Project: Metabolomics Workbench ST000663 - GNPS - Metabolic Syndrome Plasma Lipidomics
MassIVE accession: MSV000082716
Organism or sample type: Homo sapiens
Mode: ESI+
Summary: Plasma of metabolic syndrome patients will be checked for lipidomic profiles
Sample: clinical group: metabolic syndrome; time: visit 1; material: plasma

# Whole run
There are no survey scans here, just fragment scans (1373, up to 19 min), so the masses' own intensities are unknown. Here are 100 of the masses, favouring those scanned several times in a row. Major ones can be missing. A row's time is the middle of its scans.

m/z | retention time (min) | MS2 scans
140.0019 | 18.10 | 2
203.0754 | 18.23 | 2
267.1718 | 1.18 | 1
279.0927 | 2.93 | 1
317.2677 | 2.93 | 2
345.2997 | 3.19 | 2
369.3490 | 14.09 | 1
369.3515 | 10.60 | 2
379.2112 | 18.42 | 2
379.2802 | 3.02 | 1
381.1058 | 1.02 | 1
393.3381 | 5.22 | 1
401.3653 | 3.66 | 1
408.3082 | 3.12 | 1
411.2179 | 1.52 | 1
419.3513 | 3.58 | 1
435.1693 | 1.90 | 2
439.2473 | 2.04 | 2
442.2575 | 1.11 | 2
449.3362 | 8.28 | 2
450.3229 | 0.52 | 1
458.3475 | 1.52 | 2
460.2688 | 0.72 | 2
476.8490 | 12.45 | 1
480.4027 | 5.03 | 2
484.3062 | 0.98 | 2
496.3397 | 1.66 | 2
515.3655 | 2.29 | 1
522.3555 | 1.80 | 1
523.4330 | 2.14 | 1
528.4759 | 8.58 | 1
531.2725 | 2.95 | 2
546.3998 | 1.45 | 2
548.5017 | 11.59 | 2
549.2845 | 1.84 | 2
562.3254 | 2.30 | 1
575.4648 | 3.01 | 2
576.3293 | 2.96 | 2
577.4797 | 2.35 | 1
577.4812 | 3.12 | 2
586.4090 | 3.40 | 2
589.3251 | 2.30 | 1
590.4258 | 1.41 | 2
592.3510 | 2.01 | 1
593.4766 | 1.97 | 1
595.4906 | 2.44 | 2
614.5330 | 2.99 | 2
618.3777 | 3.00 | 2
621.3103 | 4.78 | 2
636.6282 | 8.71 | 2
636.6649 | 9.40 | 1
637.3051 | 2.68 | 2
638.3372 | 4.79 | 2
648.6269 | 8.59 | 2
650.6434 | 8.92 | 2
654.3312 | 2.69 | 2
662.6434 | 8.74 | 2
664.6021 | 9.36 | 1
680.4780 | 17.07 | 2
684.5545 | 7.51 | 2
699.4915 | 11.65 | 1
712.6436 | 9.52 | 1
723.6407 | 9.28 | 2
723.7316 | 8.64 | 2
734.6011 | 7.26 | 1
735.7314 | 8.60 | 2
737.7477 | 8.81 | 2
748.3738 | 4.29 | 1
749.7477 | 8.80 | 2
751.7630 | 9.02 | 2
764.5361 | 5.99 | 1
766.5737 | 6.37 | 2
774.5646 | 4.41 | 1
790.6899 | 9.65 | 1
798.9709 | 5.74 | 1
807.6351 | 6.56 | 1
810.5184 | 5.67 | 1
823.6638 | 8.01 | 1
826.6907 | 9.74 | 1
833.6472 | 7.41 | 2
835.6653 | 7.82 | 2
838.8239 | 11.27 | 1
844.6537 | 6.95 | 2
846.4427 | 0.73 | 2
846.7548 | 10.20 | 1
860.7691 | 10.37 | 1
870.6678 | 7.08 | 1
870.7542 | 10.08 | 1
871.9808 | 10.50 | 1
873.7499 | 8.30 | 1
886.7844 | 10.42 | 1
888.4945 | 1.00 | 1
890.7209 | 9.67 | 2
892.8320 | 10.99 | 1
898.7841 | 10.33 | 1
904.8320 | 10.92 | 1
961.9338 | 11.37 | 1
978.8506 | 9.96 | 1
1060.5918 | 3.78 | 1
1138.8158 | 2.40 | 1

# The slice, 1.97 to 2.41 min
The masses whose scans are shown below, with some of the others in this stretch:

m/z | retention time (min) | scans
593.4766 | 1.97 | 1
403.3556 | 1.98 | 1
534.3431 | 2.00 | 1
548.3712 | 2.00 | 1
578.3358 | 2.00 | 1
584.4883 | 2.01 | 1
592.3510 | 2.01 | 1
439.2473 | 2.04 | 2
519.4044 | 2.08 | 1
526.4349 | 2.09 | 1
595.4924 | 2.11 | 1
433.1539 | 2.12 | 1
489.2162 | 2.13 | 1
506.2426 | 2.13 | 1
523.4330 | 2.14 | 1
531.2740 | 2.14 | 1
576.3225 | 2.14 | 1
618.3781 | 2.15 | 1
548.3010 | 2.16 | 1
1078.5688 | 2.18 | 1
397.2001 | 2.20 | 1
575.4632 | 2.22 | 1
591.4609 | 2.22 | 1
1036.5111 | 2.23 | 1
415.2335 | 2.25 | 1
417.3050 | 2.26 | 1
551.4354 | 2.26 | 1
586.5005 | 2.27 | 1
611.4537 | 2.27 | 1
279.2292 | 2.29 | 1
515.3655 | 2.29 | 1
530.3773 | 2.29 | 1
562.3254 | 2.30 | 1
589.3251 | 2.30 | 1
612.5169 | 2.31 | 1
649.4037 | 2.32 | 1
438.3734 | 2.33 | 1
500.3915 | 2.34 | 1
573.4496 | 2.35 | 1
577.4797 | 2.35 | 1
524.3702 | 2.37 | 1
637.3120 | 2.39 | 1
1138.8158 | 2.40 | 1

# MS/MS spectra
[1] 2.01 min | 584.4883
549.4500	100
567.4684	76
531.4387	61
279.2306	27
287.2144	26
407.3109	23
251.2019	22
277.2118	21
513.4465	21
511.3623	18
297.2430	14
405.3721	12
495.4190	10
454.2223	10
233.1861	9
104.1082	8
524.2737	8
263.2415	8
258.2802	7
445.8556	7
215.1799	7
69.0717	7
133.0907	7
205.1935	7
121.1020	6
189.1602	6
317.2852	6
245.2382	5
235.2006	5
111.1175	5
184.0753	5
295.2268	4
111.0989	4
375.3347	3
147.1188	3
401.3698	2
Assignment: Neutral losses: H2O + NH3 to 549.4500. Low-mass fragments fit 121.1020 C9H13+, 104.1082 C5H14NO+. No formula scored well. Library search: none.

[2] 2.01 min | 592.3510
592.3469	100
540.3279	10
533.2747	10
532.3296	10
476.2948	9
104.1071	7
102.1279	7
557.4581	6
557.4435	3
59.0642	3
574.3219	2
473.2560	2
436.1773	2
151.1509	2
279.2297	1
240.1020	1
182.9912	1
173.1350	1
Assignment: Neutral losses: C2H4O2 to 532.3296. Low-mass fragments fit 104.1071 C5H14NO+, 102.1279 C6H16N+. No formula scored well. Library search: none.

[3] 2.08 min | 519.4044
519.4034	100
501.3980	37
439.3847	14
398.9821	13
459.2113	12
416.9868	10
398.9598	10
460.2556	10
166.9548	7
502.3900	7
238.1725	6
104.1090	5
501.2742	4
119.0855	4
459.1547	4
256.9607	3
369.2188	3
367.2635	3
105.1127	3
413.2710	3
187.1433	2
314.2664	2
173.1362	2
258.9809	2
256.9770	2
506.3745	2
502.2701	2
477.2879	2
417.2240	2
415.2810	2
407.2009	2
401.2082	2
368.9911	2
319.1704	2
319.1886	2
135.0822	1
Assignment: Low-mass fragments fit 119.0855 C9H11+, 105.1127 C3H13N4+. No formula scored well. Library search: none.

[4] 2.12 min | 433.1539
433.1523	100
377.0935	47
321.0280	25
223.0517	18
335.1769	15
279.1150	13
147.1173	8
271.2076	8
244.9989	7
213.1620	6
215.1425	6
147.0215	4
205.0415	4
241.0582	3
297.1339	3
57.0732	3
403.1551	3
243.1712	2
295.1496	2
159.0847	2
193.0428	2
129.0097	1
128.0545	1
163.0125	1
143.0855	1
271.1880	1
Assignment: Neutral losses: C4H8 to 377.0935, H3PO4 to 335.1769. Low-mass fragments fit 147.1173 C11H15+. No formula scored well. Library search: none.

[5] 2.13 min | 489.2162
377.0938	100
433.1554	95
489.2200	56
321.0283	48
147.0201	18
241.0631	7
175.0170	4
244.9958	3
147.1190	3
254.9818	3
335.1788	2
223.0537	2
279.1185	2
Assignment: Ion formula probably C23H39O7P2+. Another ion of the same compound would help confirm this. (p = 0.80).
Assigned peaks:
- 489.2200: precursor
- 433.1554: C19H31O7P2+
- 377.0938: C15H23O7P2+
- 321.0283: C11H15O7P2+
- 147.0201: C5H8O3P+

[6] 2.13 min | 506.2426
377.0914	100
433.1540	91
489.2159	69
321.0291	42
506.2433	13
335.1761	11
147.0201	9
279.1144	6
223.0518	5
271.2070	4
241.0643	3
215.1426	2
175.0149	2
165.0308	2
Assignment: Likely formula C23H38O7P2 ([M+NH4]+, ion C23H42NO7P2+). (p = 0.81).
Chance of each structure for C23H38O7P2 [M+NH4]+:
- 0.18 CC(C)(C)c1cc(C(C)(C)C)c(OP2OCC3(CO2)COP(=O)(O)OC3)c(C(C)(C)C)c1 (in silico)
- 0.82 none of these
Assigned peaks:
- 506.2433: precursor
- 489.2159: C23H39O7P2+
- 433.1540: C19H31O7P2+
- 377.0914: C15H23O7P2+
- 321.0291: C11H15O7P2+
- 271.2070: C19H27O+
- 223.0518: C11H12O3P+
- 147.0201: C5H8O3P+

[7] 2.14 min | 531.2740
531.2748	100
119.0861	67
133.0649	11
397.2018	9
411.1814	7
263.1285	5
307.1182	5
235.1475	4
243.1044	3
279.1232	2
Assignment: Ion formula probably C33H39O6+. Another ion of the same compound would help confirm this. (p = 0.87).
Assigned peaks:
- 531.2748: precursor
- 411.1814: C24H27O6+
- 397.2018: C24H29O5+
- 307.1182: C16H19O6+
- 263.1285: C15H19O4+
- 235.1475: C18H19+
- 133.0649: C9H9O+
- 119.0861: C9H11+

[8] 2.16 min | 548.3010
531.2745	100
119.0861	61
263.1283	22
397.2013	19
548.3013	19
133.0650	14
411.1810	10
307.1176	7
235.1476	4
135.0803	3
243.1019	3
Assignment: Likely formula C33H38O6 ([M+NH4]+, ion C33H42NO6+). (p = 0.90).
Assigned peaks:
- 548.3013: precursor
- 531.2745: C33H39O6+
- 411.1810: C24H27O6+
- 397.2013: C24H29O5+
- 307.1176: C16H19O6+
- 263.1283: C15H19O4+
- 133.0650: C9H9O+
- 119.0861: C9H11+

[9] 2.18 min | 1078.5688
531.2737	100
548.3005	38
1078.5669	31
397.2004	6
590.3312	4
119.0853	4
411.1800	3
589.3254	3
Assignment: Elutes with scan 8, and together they fit one molecule, C33H38O6, as [M+NH4]+ there and [2M+NH4]+ here. The ion is then C66H80NO12+.

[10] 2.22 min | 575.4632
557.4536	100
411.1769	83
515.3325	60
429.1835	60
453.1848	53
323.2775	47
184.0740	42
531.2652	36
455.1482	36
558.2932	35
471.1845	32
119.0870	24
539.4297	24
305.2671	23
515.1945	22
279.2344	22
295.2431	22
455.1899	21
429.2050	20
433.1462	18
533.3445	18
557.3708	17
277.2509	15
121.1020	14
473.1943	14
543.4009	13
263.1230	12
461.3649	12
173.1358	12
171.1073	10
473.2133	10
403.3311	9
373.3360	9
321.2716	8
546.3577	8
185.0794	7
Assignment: Neutral losses: H2O to 557.4536. Low-mass fragments fit 121.1020 C9H13+. No formula scored well. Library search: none.

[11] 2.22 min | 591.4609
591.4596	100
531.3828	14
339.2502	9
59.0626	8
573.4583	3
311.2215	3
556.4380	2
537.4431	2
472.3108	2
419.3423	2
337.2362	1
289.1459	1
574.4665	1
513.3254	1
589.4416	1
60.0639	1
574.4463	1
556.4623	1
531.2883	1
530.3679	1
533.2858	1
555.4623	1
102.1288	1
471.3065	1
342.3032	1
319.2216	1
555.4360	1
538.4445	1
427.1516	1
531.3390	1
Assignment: The ion is C34H64NaO6+. Another ion of the same compound would help confirm this.

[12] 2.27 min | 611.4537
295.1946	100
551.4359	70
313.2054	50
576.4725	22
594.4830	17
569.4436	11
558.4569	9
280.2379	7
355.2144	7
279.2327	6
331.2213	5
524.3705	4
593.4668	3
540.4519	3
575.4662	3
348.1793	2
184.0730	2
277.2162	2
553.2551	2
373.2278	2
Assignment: Neutral losses: C2H2O to 569.4436, C2H4O2 to 551.4359. No formula scored well. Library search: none.

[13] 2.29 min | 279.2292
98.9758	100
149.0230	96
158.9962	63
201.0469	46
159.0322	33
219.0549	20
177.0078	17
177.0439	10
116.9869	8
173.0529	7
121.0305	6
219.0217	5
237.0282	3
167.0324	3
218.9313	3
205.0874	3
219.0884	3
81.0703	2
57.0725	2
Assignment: Ion formula probably C16H32NaO2+. Another ion of the same compound would help confirm this. Much of the strong signal is not assigned to this ion.

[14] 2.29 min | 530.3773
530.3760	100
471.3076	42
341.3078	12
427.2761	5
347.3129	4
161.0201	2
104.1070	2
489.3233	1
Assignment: Neutral losses: C3H9N to 471.3076. Low-mass fragments fit 104.1070 C5H14NO+. No formula scored well. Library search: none.

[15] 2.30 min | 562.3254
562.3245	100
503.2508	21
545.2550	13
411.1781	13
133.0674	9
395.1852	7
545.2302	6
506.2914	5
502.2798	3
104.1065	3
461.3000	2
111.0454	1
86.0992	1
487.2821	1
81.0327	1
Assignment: Tentatively the lipid LPC 18:0 (C26H54NO7P, [M+K]+). (p = 0.53).
Assigned peaks:
- 562.3245: precursor
- 503.2508: C23H45KO7P+
- 104.1065: C5H14NO+

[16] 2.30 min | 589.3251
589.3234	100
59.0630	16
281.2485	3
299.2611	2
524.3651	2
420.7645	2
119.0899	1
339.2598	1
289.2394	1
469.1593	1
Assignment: Ion formula probably C35H45N2O6+. Another ion of the same compound would help confirm this.

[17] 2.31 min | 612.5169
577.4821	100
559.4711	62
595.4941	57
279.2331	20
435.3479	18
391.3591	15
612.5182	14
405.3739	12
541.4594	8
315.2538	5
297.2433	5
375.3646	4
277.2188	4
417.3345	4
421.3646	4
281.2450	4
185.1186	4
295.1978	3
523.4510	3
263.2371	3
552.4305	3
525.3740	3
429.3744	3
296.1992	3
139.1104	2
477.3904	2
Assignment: Likely formula C36H66O6 ([M+NH4]+, ion C36H70NO6+). (p = 0.86).
Assigned peaks:
- 612.5182: precursor
- 595.4941: C36H67O6+
- 577.4821: C36H65O5+
- 559.4711: C36H63O4+
- 541.4594: C36H61O3+
- 405.3739: C27H49O2+
- 391.3591: C26H47O2+
- 375.3646: C26H47O+
- 315.2538: C18H35O4+
- 297.2433: C18H33O3+
- 279.2331: C18H31O2+

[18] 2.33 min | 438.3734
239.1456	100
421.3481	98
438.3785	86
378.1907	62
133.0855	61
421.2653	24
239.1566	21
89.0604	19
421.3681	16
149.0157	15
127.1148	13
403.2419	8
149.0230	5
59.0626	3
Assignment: Neutral losses: NH3 to 421.3481. Low-mass fragments fit 89.0604 C4H9O2+. No formula scored well. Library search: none.

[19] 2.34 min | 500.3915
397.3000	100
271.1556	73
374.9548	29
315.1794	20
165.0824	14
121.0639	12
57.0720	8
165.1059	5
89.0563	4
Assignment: Candidate ion formulas, none certain: C28H54NO6+ 0.12. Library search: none.

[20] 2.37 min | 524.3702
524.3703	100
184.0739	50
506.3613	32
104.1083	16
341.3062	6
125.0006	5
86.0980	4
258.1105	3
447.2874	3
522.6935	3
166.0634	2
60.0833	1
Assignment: Comes out with scan 15, and the two masses fit one molecule, C26H54NO7P, as [M+K]+ there and [M+H]+ here. Fragments are those of a lysophosphatidylcholine. Mass fits LPC 18:0, C26H54NO7P, as [M+H]+. Branching and the place of the chain on the backbone are not determined.
Assigned peaks:
- 524.3703: precursor
- 506.3613: C26H53NO6P+
- 447.2874: C23H44O6P+
- 341.3062: C21H41O3+
- 258.1105: C8H21NO6P+
- 184.0739: C5H15NO4P+
- 125.0006: C2H6O4P+
- 104.1083: C5H14NO+

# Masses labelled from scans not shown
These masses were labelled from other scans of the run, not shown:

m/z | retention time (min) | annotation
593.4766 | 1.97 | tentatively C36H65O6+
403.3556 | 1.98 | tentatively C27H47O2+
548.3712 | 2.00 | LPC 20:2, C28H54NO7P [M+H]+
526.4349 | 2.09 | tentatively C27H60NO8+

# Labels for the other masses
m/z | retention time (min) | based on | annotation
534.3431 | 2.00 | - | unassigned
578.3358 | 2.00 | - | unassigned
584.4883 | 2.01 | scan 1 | unassigned
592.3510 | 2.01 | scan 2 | unassigned
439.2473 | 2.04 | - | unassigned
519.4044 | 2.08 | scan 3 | unassigned
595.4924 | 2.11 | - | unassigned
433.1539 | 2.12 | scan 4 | unassigned
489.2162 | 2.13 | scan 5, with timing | probably [M+H]+ of the molecule that gives 506.2426 (C23H38O7P2)
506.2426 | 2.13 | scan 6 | probably C23H38O7P2 [M+NH4]+
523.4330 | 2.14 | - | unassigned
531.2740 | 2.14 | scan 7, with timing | probably [M+H]+ of the molecule that gives 548.3010 (C33H38O6)
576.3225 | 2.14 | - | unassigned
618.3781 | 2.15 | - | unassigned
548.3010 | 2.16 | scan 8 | probably C33H38O6 [M+NH4]+
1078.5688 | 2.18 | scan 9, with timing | probably [2M+NH4]+ of the molecule that gives 548.3010 (C33H38O6)
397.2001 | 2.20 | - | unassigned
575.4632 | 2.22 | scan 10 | unassigned
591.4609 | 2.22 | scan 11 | probably C34H64NaO6+
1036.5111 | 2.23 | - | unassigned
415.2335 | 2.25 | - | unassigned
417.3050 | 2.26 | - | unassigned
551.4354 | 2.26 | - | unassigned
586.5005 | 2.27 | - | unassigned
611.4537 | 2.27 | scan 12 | unassigned
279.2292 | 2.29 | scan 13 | tentatively C16H32NaO2+ (the spectrum may be mixed)
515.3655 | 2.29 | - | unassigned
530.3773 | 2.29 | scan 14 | unassigned
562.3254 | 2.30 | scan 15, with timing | probably [M+K]+ of the molecule that gives 524.3702 (LPC 18:0)
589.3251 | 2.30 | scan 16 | tentatively C35H45N2O6+
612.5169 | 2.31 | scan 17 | probably C36H66O6 [M+NH4]+
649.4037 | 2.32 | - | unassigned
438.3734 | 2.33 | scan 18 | unassigned
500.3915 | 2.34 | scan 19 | unassigned
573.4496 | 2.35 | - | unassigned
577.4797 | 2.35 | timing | probably [M+H-H2O]+ of the molecule that gives 612.5169 (C36H66O6)
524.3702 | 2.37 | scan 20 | LPC 18:0, C26H54NO7P [M+H]+
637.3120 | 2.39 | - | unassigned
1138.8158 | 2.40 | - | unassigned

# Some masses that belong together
- At 2.13 min, 2 masses probably come from one molecule, C23H38O7P2: 506.2426 [M+NH4]+ and 489.2162 [M+H]+.
- At 2.16 min, 3 masses probably come from one molecule, C33H38O6: 548.3010 [M+NH4]+, 531.2740 [M+H]+ and 1078.5688 [2M+NH4]+.
- At 2.31 min, 2 masses probably come from one molecule, C36H66O6: 612.5169 [M+NH4]+ and 577.4797 [M+H-H2O]+.
- At 2.37 min, 2 masses probably come from one molecule, LPC 18:0 (C26H54NO7P): 524.3702 [M+H]+ and 562.3254 [M+K]+.